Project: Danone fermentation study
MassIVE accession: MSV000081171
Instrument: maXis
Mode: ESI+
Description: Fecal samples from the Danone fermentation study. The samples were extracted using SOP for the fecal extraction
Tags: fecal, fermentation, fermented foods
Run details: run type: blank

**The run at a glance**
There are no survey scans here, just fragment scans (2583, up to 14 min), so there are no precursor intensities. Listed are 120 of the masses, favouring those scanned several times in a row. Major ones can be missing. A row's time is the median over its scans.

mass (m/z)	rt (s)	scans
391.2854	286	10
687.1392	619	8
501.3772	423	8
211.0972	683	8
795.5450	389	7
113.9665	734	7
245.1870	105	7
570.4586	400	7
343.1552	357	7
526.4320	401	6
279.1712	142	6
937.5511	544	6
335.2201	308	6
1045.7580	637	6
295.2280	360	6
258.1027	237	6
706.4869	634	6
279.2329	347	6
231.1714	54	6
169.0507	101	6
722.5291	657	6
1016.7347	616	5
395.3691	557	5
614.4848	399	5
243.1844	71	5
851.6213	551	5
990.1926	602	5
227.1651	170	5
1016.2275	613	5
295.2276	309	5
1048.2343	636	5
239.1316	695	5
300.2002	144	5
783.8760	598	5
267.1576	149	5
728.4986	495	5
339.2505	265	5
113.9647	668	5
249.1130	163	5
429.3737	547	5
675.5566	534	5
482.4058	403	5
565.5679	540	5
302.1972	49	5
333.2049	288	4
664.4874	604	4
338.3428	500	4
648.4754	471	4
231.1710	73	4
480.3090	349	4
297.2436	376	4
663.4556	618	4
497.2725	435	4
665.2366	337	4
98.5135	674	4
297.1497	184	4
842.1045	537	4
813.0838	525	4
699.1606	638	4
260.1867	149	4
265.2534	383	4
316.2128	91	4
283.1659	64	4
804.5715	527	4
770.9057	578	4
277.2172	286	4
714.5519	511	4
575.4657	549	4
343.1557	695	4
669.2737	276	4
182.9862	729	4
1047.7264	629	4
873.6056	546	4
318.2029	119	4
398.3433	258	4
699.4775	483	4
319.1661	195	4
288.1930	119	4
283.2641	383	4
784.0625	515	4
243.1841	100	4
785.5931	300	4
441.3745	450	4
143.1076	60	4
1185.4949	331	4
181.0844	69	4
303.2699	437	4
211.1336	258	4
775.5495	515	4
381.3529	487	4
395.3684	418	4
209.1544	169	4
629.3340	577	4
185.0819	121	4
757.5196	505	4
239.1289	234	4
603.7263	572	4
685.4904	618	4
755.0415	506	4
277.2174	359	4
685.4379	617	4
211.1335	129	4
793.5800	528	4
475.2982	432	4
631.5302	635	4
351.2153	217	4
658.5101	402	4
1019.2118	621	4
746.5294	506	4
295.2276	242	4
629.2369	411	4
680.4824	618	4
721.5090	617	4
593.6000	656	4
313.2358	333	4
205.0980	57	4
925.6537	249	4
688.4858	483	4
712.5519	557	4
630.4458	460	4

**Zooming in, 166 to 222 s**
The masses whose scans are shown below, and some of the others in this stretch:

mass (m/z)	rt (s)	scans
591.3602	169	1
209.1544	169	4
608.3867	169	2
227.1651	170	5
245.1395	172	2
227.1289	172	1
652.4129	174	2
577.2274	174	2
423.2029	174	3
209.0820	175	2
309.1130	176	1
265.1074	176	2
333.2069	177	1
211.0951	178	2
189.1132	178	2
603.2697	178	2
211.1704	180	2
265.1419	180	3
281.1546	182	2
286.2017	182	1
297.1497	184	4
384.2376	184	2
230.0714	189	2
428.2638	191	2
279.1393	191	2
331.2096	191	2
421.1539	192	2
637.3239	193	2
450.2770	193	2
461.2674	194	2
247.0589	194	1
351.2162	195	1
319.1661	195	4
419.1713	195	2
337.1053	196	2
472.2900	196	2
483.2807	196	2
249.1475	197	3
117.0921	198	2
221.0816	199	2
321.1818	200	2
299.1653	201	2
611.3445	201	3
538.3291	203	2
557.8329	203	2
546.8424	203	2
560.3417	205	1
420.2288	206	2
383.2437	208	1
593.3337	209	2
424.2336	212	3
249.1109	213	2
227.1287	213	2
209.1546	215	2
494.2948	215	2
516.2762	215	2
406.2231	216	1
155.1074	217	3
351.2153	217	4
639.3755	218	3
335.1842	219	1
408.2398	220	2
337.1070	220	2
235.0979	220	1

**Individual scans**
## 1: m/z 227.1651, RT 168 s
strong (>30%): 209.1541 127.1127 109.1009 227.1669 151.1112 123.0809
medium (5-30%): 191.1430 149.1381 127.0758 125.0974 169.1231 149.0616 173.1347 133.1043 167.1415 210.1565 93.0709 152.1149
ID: Composition C13H23O3+; not identified further. Estimated probability 1.00.
Fragment ions: 227.1669: precursor | 209.1541: C13H21O2+ (H2O lost) | 191.1430: C13H19O+ (2 H2O lost) | 169.1231: C10H17O2+ (C3H6O lost) | 127.1127: C8H15O+ | 127.0758: C7H11O2+ | 125.0974: C8H13O+ | 123.0809: C8H11O+ | 109.1009: C8H13+ | 93.0709: C7H9+

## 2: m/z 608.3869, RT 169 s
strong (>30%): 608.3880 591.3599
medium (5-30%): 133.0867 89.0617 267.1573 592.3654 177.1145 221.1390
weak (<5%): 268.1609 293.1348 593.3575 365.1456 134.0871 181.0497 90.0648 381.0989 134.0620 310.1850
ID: Composition C26H58NO14+; not identified further. Estimated probability 0.99. Class: Organooxygen compounds.
Fragment ions: 608.3880: precursor | 591.3599: C26H55O14+ (NH3 lost) | 221.1390: C10H21O5+ | 181.0497: C9H9O4+ | 177.1145: C11H15NO+• | 133.0867: C6H13O3+

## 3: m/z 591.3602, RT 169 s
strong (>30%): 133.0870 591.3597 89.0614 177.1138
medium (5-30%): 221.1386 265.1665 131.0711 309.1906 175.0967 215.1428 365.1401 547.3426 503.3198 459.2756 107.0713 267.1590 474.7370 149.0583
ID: Likely HO-PEG13-OH, OCCOCCOCCOCCOCCOCCOCCOCCOCCOCCOCCOCCOCCO (C26H54O14, [M+H]+). Estimated probability 0.88. Class: Organooxygen compounds.
Fragment ions: 591.3597: precursor | 309.1906: C14H29O7+ (*CCOCCOCCOCCOCCOCCOCCO) | 267.1590: C15H23O4+ | 265.1665: C12H25O6+ (*CCOCCOCCOCCOCCOCCO) | 221.1386: C10H21O5+ (*CCOCCOCCOCCOCCO) | 215.1428: C15H19O+ | 177.1138: C8H17O4+ (*CCOCCOCCOCCO) | 175.0967: C8H15O4+ | 133.0870: C6H13O3+ (*CCOCCOCCO) | 131.0711: C6H11O3+ | 107.0713: C4H11O3+ (*OCCOCCO)
Candidates for C26H54O14 [M+H]+, with the chance of each: HO-PEG13-OH, OCCOCCOCCOCCOCCOCCOCCOCCOCCOCCOCCOCCOCCO: 0.88 | other: 0.12

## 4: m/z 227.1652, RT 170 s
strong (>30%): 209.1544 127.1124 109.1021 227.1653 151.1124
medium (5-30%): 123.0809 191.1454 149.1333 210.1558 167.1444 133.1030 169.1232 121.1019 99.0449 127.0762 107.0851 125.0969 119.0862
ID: Ion C13H23O3+, likely [M+H]+ of C13H22O3; structure open. Estimated probability 0.89.
Fragment ions: 227.1653: precursor | 209.1544: C13H21O2+ (H2O lost) | 191.1454: C13H19O+ (2 H2O lost) | 169.1232: C10H17O2+ (C3H6O lost) | 167.1444: C11H19O+ (C2H4O2 lost) | 151.1124: C10H15O+ (C3H8O2 lost) | 149.1333: C11H17+ (C2H6O3 lost) | 127.1124: C8H15O+ | 127.0762: C7H11O2+ | 125.0969: C8H13O+ | 123.0809: C8H11O+ | 121.1019: C9H13+ | 119.0862: C9H11+ | 109.1021: C8H13+ | 107.0851: C8H11+ | 99.0449: C5H7O2+
Candidates for C13H22O3 [M+H]+, with the chance of each: 6,6-dimethyl-2,5,10-undecanetrione, CC(=O)CCCC(C)(C)C(=O)CCC(C)=O: 0.19 | other: 0.81

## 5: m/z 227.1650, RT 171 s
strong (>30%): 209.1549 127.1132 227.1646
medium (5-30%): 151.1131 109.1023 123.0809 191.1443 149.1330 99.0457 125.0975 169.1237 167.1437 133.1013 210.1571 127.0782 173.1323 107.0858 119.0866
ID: Ion C13H23O3+, likely [M+H]+ of C13H22O3; structure open. Estimated probability 0.89.
Fragment ions: 227.1646: precursor | 209.1549: C13H21O2+ (H2O lost) | 191.1443: C13H19O+ (2 H2O lost) | 173.1323: C13H17+ (3 H2O lost) | 169.1237: C10H17O2+ (C3H6O lost) | 167.1437: C11H19O+ (C2H4O2 lost) | 151.1131: C10H15O+ (C3H8O2 lost) | 149.1330: C11H17+ (C2H6O3 lost) | 133.1013: C10H13+ | 127.1132: C8H15O+ | 125.0975: C8H13O+ | 123.0809: C8H11O+ | 119.0866: C9H11+ | 109.1023: C8H13+ | 107.0858: C8H11+ | 99.0457: C5H7O2+
Candidates for C13H22O3 [M+H]+, with the chance of each: 6,6-dimethyl-2,5,10-undecanetrione, CC(=O)CCCC(C)(C)C(=O)CCC(C)=O: 0.19 | other: 0.81

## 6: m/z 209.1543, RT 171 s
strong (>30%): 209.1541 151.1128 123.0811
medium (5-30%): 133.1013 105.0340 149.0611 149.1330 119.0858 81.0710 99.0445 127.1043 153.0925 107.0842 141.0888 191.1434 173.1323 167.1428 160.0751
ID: Appears at about the same time as scan 4, and together they fit one molecule, C13H22O3, as [M+H]+ there and [M+H-H2O]+ here. That would make the ion C13H21O2+.
Fragment ions: 209.1541: precursor | 191.1434: C13H19O+ (H2O lost) | 173.1323: C13H17+ (2 H2O lost) | 167.1428: C11H19O+ (C2H2O lost) | 153.0925: C9H13O2+ (C4H8 lost) | 151.1128: C10H15O+ (C3H6O lost) | 149.1330: C11H17+ (C2H4O2 lost) | 133.1013: C10H13+ (C3H8O2 lost) | 123.0811: C8H11O+ (C5H10O lost) | 119.0858: C9H11+ (C4H10O2 lost) | 105.0340: C7H5O+ | 99.0445: C5H7O2+ | 81.0710: C6H9+

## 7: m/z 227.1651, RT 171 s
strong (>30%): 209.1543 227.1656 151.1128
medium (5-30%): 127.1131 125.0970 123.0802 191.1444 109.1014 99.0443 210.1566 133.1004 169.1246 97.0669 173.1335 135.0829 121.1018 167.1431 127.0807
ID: Ion C13H23O3+, likely [M+H]+ of C13H22O3; structure open. Estimated probability 0.87.
Fragment ions: 227.1656: precursor | 209.1543: C13H21O2+ (H2O lost) | 191.1444: C13H19O+ (2 H2O lost) | 173.1335: C13H17+ (3 H2O lost) | 167.1431: C11H19O+ (C2H4O2 lost) | 151.1128: C10H15O+ (C3H8O2 lost) | 127.1131: C8H15O+ | 125.0970: C8H13O+ | 123.0802: C8H11O+ | 121.1018: C9H13+ | 109.1014: C8H13+ | 99.0443: C5H7O2+
Candidates for C13H22O3 [M+H]+, with the chance of each: 6,6-dimethyl-2,5,10-undecanetrione, CC(=O)CCCC(C)(C)C(=O)CCC(C)=O: 0.19 | other: 0.81

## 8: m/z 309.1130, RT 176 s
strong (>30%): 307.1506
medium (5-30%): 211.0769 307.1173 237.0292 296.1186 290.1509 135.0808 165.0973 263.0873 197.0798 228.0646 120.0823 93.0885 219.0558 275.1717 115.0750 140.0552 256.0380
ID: Composition C19H17O4+; not identified further. A better scan would help confirm this.

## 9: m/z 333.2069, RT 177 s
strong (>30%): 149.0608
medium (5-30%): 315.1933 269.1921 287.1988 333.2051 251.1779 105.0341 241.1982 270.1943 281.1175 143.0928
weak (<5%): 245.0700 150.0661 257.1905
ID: Ion C20H29O4+, likely [M+H]+ of C20H28O4; structure open. Estimated probability 0.84.
Fragment ions: 333.2051: precursor | 269.1921: C19H25O+ (CH2O2 + H2O lost) | 257.1905: C18H25O+ (C2H4O3 lost) | 149.0608: C9H9O2+ | 105.0341: C7H5O+

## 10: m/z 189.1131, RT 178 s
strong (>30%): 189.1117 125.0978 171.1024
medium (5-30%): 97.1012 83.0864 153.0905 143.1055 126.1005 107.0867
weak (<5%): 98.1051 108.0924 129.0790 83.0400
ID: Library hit: Azelaic acid; C9H16O4; [M+H]+; O=C(O)CCCCCCCC(=O)O.
Fragment ions: 189.1117: precursor | 171.1024: C9H15O3+ (H2O lost) | 125.0978: C8H13O+ (CH2O2 + H2O lost) | 107.0867: C8H11+ | 97.1012: C7H13+ (C2H4O4 lost) | 83.0864: C6H11+

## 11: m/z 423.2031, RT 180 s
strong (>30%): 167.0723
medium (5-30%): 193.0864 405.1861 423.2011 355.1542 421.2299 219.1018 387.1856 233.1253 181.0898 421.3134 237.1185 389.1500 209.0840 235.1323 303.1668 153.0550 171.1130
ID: Tentative composition C22H31O8+. Estimated probability 0.58.
Fragment ions: 423.2011: precursor | 355.1542: C21H23O5+ | 219.1018: C13H15O3+ | 193.0864: C11H13O3+ | 167.0723: C9H11O3+ | 153.0550: C8H9O3+
Candidates for C22H30O8 [M+H]+, with the chance of each: 5,5'-Dimethoxysecoisolariciresinol, COc1cc(CC(CO)C(CO)Cc2cc(OC)c(O)c(OC)c2)cc(OC)c1O: 0.31 | COc1cccc(OC)c1OCCOCCOCCOc1c(OC)cccc1OC: 0.04 | COc1cc(CCc2cc(OC)c(OCCOCCO)c(OC)c2)cc(OC)c1O: 0.03 | other: 0.62

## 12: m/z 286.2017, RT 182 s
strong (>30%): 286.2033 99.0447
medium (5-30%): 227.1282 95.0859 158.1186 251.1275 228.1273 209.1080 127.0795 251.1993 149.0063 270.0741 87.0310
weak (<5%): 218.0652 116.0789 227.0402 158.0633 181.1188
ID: Composition C15H28NO4+; not identified further. Estimated probability 0.94.
Fragment ions: 286.2033: precursor | 227.1282: C12H19O4+ (C3H9N lost) | 158.1186: C8H16NO2+ | 99.0447: C5H7O2+ | 95.0859: C7H11+

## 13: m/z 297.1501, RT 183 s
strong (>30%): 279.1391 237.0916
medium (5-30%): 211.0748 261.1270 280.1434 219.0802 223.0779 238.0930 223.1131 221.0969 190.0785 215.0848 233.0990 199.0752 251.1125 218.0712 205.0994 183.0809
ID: Composition C19H21O3+; not identified further. Estimated probability 1.00.
Fragment ions: 279.1391: C19H19O2+ (H2O lost) | 261.1270: C19H17O+ (2 H2O lost) | 237.0916: C16H13O2+ (C3H8O lost) | 233.0990: C17H13O+ | 223.1131: C16H15O+ (C3H6O2 lost) | 223.0779: C15H11O2+ (C4H10O lost) | 221.0969: C16H13O+ (C3H8O2 lost) | 219.0802: C16H11O+ | 199.0752: C13H11O2+ (C6H10O lost) | 190.0785: C15H10+• | 183.0809: C13H11O+

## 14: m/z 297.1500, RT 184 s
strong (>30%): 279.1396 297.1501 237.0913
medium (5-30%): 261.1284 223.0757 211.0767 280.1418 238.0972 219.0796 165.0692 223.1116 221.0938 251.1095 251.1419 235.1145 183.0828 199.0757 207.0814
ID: Composition C19H21O3+; not identified further. Estimated probability 1.00.
Fragment ions: 297.1501: precursor | 279.1396: C19H19O2+ (H2O lost) | 261.1284: C19H17O+ (2 H2O lost) | 251.1095: C17H15O2+ (C2H6O lost) | 237.0913: C16H13O2+ (C3H8O lost) | 235.1145: C17H15O+ (C2H6O2 lost) | 223.1116: C16H15O+ (C3H6O2 lost) | 223.0757: C15H11O2+ (C4H10O lost) | 211.0767: C14H11O2+ (C5H10O lost) | 207.0814: C15H11O+ (C4H10O2 lost) | 199.0757: C13H11O2+ (C6H10O lost)

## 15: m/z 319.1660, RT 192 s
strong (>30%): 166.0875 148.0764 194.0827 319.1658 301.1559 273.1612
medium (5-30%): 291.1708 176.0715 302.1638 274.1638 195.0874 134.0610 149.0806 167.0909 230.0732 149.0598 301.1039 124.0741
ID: Composition C17H23N2O4+; not identified further. Estimated probability 1.00.
Fragment ions: 319.1658: precursor | 302.1638: C17H22N2O3+• | 301.1559: C17H21N2O3+ (H2O lost) | 291.1708: C16H23N2O3+ (CO lost) | 273.1612: C16H21N2O2+ (CH2O2 lost) | 194.0827: C10H12NO3+ | 176.0715: C10H10NO2+ | 166.0875: C9H12NO2+ | 149.0598: C9H9O2+ | 148.0764: C9H10NO+ | 134.0610: C8H8NO+

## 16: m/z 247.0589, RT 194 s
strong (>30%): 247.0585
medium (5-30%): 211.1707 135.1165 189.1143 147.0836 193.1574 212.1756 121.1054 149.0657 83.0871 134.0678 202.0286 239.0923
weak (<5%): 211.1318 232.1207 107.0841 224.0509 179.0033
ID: Composition C11H12NaO5+; not identified further. Another ion of the same compound would help confirm this.

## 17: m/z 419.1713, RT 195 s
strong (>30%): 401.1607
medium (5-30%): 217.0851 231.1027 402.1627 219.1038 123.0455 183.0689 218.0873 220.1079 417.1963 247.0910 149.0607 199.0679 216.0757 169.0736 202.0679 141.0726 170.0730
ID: Tentative composition C22H27O8+. Estimated probability 0.83.
Fragment ions: 401.1607: C22H25O7+ (H2O lost) | 231.1027: C14H15O3+ | 219.1038: C13H15O3+ | 149.0607: C9H9O2+ | 123.0455: C7H7O2+

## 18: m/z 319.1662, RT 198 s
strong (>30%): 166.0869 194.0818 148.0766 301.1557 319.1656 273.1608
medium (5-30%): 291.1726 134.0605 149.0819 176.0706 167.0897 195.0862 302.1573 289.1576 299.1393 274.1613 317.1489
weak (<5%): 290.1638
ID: Composition C17H23N2O4+; not identified further. Estimated probability 1.00.
Fragment ions: 319.1656: precursor | 301.1557: C17H21N2O3+ (H2O lost) | 291.1726: C16H23N2O3+ (CO lost) | 289.1576: C16H21N2O3+ (CH2O lost) | 273.1608: C16H21N2O2+ (CH2O2 lost) | 194.0818: C10H12NO3+ | 176.0706: C10H10NO2+ | 166.0869: C9H12NO2+ | 148.0766: C9H10NO+ | 134.0605: C8H8NO+

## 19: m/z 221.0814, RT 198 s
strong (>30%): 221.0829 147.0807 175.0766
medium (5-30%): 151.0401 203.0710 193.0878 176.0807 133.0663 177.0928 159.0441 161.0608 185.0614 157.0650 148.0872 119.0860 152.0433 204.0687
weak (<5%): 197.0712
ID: Composition C12H13O4+; not identified further. Estimated probability 1.00.
Fragment ions: 221.0829: precursor | 203.0710: C12H11O3+ (H2O lost) | 193.0878: C11H13O3+ (CO lost) | 185.0614: C12H9O2+ (2 H2O lost) | 177.0928: C11H13O2+ (CO2 lost) | 175.0766: C11H11O2+ (CH2O2 lost) | 161.0608: C10H9O2+ (C2H4O2 lost) | 159.0441: C10H7O2+ (C2H6O2 lost) | 157.0650: C11H9O+ (CH2O2 + H2O lost) | 151.0401: C8H7O3+ (C4H6O lost) | 147.0807: C10H11O+ (C2H2O3 lost) | 133.0663: C9H9O+ (C3H4O3 lost) | 119.0860: C9H11+

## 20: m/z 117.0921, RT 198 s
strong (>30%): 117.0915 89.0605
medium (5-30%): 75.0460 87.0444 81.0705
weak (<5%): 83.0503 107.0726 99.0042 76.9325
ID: Ion C6H13O2+, likely [M+H]+ of C6H12O2; structure open. Estimated probability 0.99. Class: Fatty Acyls.
Fragment ions: 117.0915: precursor | 89.0605: C4H9O2+ (C2H4 lost) | 87.0444: C4H7O2+ (C2H6 lost) | 83.0503: C5H7O+ | 81.0705: C6H9+ (2 H2O lost)
Candidates for C6H12O2 [M+H]+, with the chance of each: hexanoate, CCCCCC(=O)O: 0.37 | 4-Methylvaleric acid, CC(C)CCC(=O)O: 0.07 | 2-Methylvaleric Acid, CCCC(C)C(=O)O: 0.04 | 2,2-dimethylbutyric acid, CCC(C)(C)C(=O)O: 0.03 | 2-ethylbutyric acid, CCC(CC)C(=O)O: 0.03 | other: 0.46

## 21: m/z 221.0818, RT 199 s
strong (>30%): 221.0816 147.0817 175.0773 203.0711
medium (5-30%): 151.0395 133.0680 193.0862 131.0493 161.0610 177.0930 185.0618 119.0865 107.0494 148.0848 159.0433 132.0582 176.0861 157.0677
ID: Composition C12H13O4+; not identified further. Estimated probability 1.00.
Fragment ions: 221.0816: precursor | 203.0711: C12H11O3+ (H2O lost) | 193.0862: C11H13O3+ (CO lost) | 185.0618: C12H9O2+ (2 H2O lost) | 177.0930: C11H13O2+ (CO2 lost) | 175.0773: C11H11O2+ (CH2O2 lost) | 161.0610: C10H9O2+ (C2H4O2 lost) | 151.0395: C8H7O3+ (C4H6O lost) | 147.0817: C10H11O+ (C2H2O3 lost) | 132.0582: C9H8O+• | 131.0493: C9H7O+ (C3H6O3 lost) | 119.0865: C9H11+ | 107.0494: C7H7O+

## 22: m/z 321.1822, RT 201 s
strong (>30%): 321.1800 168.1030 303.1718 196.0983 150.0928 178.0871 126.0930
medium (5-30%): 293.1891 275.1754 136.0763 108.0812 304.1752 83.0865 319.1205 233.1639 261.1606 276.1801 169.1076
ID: Ion C17H25N2O4+, likely [M+H]+ of C17H24N2O4; structure open. Estimated probability 0.90.
Fragment ions: 321.1800: precursor | 303.1718: C17H23N2O3+ (H2O lost) | 293.1891: C16H25N2O3+ (CO lost) | 275.1754: C16H23N2O2+ (CH2O2 lost) | 261.1606: C15H21N2O2+ (C2H4O2 lost) | 196.0983: C10H14NO3+ | 178.0871: C10H12NO2+ | 168.1030: C9H14NO2+ | 150.0928: C9H12NO+ | 136.0763: C8H10NO+ | 126.0930: C7H12NO+ | 108.0812: C7H10N+ | 83.0865: C6H11+

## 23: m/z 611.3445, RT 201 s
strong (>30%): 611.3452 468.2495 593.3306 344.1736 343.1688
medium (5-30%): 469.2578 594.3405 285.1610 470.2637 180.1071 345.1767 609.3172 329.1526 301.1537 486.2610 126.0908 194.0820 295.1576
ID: Ion C33H47N4O7+, likely [M+H]+ of C33H46N4O7; structure open. Estimated probability 0.94. Class: Tetrapyrroles and derivatives.
Fragment ions: 611.3452: precursor | 594.3405: C33H46N4O6+• | 486.2610: C26H36N3O6+ | 469.2578: C28H37O6+ | 468.2495: C26H34N3O5+ | 344.1736: C16H26NO7+ | 329.1526: C18H21N2O4+ | 285.1610: C17H21N2O2+ | 194.0820: C10H12NO3+
Candidates for C33H46N4O7 [M+H]+, with the chance of each: CCC1C(C=C2NC(Cc3[nH]c(CC4NC(=O)C(C(C)O)=C4C)c(C)c3CCC(=O)O)=C(CCC(=O)O)C2C)NC(=O)C1C: 0.06 | CC=C1C(O)NC(Cc2[nH]c(C=c3[nH]c(=C(O)C4NC(=O)C(C)C4CC)c(C)c3CCC(=O)O)c(CCC(=O)O)c2C)C1C: 0.06 | other: 0.88

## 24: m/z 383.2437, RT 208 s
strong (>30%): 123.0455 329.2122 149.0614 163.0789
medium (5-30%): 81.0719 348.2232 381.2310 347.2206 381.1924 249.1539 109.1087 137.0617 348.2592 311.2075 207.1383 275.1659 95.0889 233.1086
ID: Ion C21H35O6+, likely [M+H]+ of C21H34O6; structure open.

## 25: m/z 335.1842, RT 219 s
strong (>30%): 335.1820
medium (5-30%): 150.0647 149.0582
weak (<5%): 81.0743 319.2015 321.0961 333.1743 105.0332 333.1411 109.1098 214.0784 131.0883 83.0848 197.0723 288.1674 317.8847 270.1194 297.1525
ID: Fragments with one fitting formula: 83.0848 C6H11+.

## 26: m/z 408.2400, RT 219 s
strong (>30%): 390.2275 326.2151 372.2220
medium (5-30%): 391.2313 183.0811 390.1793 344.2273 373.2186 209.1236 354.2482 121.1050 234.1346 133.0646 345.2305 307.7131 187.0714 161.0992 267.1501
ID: Composition C22H34NO6+; not identified further. Estimated probability 0.90.
Fragment ions: 390.2275: C22H32NO5+ (H2O lost) | 326.2151: C21H28NO2+ | 234.1346: C10H20NO5+ | 183.0811: C13H11O+ | 133.0646: C9H9O+

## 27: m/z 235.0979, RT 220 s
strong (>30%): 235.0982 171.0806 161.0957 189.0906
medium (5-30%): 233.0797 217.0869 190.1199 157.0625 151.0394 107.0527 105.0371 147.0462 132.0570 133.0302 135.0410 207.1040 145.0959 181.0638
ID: Composition C13H15O4+; not identified further.

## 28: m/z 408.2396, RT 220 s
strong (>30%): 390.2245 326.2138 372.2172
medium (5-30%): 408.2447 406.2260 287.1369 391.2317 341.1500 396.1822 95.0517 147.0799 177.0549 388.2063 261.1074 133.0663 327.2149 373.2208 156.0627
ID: Ion C22H34NO6+, likely [M+H]+ of C22H33NO6; structure open.

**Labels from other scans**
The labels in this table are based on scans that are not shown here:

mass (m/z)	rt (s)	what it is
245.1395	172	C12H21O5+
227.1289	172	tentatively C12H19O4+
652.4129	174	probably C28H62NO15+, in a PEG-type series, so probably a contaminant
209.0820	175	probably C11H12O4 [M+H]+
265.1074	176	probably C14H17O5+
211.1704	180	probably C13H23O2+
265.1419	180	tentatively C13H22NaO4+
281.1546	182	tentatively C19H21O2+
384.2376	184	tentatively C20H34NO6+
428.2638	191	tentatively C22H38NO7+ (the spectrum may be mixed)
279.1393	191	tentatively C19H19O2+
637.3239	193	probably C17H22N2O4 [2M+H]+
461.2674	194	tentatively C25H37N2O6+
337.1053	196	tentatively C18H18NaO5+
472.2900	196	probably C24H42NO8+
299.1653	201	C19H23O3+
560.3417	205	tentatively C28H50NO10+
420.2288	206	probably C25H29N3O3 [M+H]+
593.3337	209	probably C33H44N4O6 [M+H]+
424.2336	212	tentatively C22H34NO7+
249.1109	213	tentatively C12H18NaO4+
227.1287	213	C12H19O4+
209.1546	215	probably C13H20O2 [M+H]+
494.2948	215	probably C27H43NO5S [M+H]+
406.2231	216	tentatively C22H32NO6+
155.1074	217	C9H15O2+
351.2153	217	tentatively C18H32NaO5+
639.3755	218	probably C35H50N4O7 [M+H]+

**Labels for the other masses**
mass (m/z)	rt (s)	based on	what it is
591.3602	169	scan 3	likely HO-PEG13-OH, C26H54O14 [M+H]+, usually a lab contaminant
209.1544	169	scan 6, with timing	probably [M+H-H2O]+ of the molecule that gives 227.1651 (C13H22O3)
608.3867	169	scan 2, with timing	probably [M+NH4]+ of the molecule that gives 591.3602 (likely HO-PEG13-OH), usually a lab contaminant
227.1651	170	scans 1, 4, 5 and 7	probably C13H22O3 [M+H]+
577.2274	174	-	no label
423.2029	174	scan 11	tentatively C22H31O8+
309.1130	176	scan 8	probably C19H17O4+
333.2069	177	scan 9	probably C20H28O4 [M+H]+
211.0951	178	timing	probably [M+Na]+ of the molecule that gives 189.1132 (putatively Azelaic acid)
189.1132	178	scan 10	putatively Azelaic acid, C9H16O4 [M+H]+
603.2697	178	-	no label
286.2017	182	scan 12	C15H28NO4+
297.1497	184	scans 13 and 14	C19H21O3+
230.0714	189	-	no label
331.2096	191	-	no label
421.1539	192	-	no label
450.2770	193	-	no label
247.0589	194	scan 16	probably C11H12NaO5+
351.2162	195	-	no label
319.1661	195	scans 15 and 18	C17H23N2O4+
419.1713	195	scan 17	tentatively C22H27O8+
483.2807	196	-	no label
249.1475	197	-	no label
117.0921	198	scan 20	probably C6H12O2 [M+H]+
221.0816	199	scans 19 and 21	C12H13O4+
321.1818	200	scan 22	probably C17H24N2O4 [M+H]+
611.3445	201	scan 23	probably C33H46N4O7 [M+H]+
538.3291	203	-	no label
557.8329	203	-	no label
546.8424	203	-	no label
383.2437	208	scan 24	probably C21H34O6 [M+H]+
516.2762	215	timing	probably [M+Na]+ of the molecule that gives 494.2948 (C27H43NO5S)
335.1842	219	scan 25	no label
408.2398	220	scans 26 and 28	probably C22H33NO6 [M+H]+
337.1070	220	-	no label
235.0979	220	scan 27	probably C13H15O4+

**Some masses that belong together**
- At 169 s, 2 masses probably come from one molecule, likely HO-PEG13-OH (C26H54O14), usually a lab contaminant: 591.3602 [M+H]+ and 608.3867 [M+NH4]+.
- At 170 s, 2 masses probably come from one molecule, C13H22O3: 227.1651 [M+H]+ and 209.1544 [M+H-H2O]+.
- At 178 s, 2 masses probably come from one molecule, putatively Azelaic acid (C9H16O4): 189.1132 [M+H]+ and 211.0951 [M+Na]+.
- At 215 s, 2 masses probably come from one molecule, C27H43NO5S: 494.2948 [M+H]+ and 516.2762 [M+Na]+.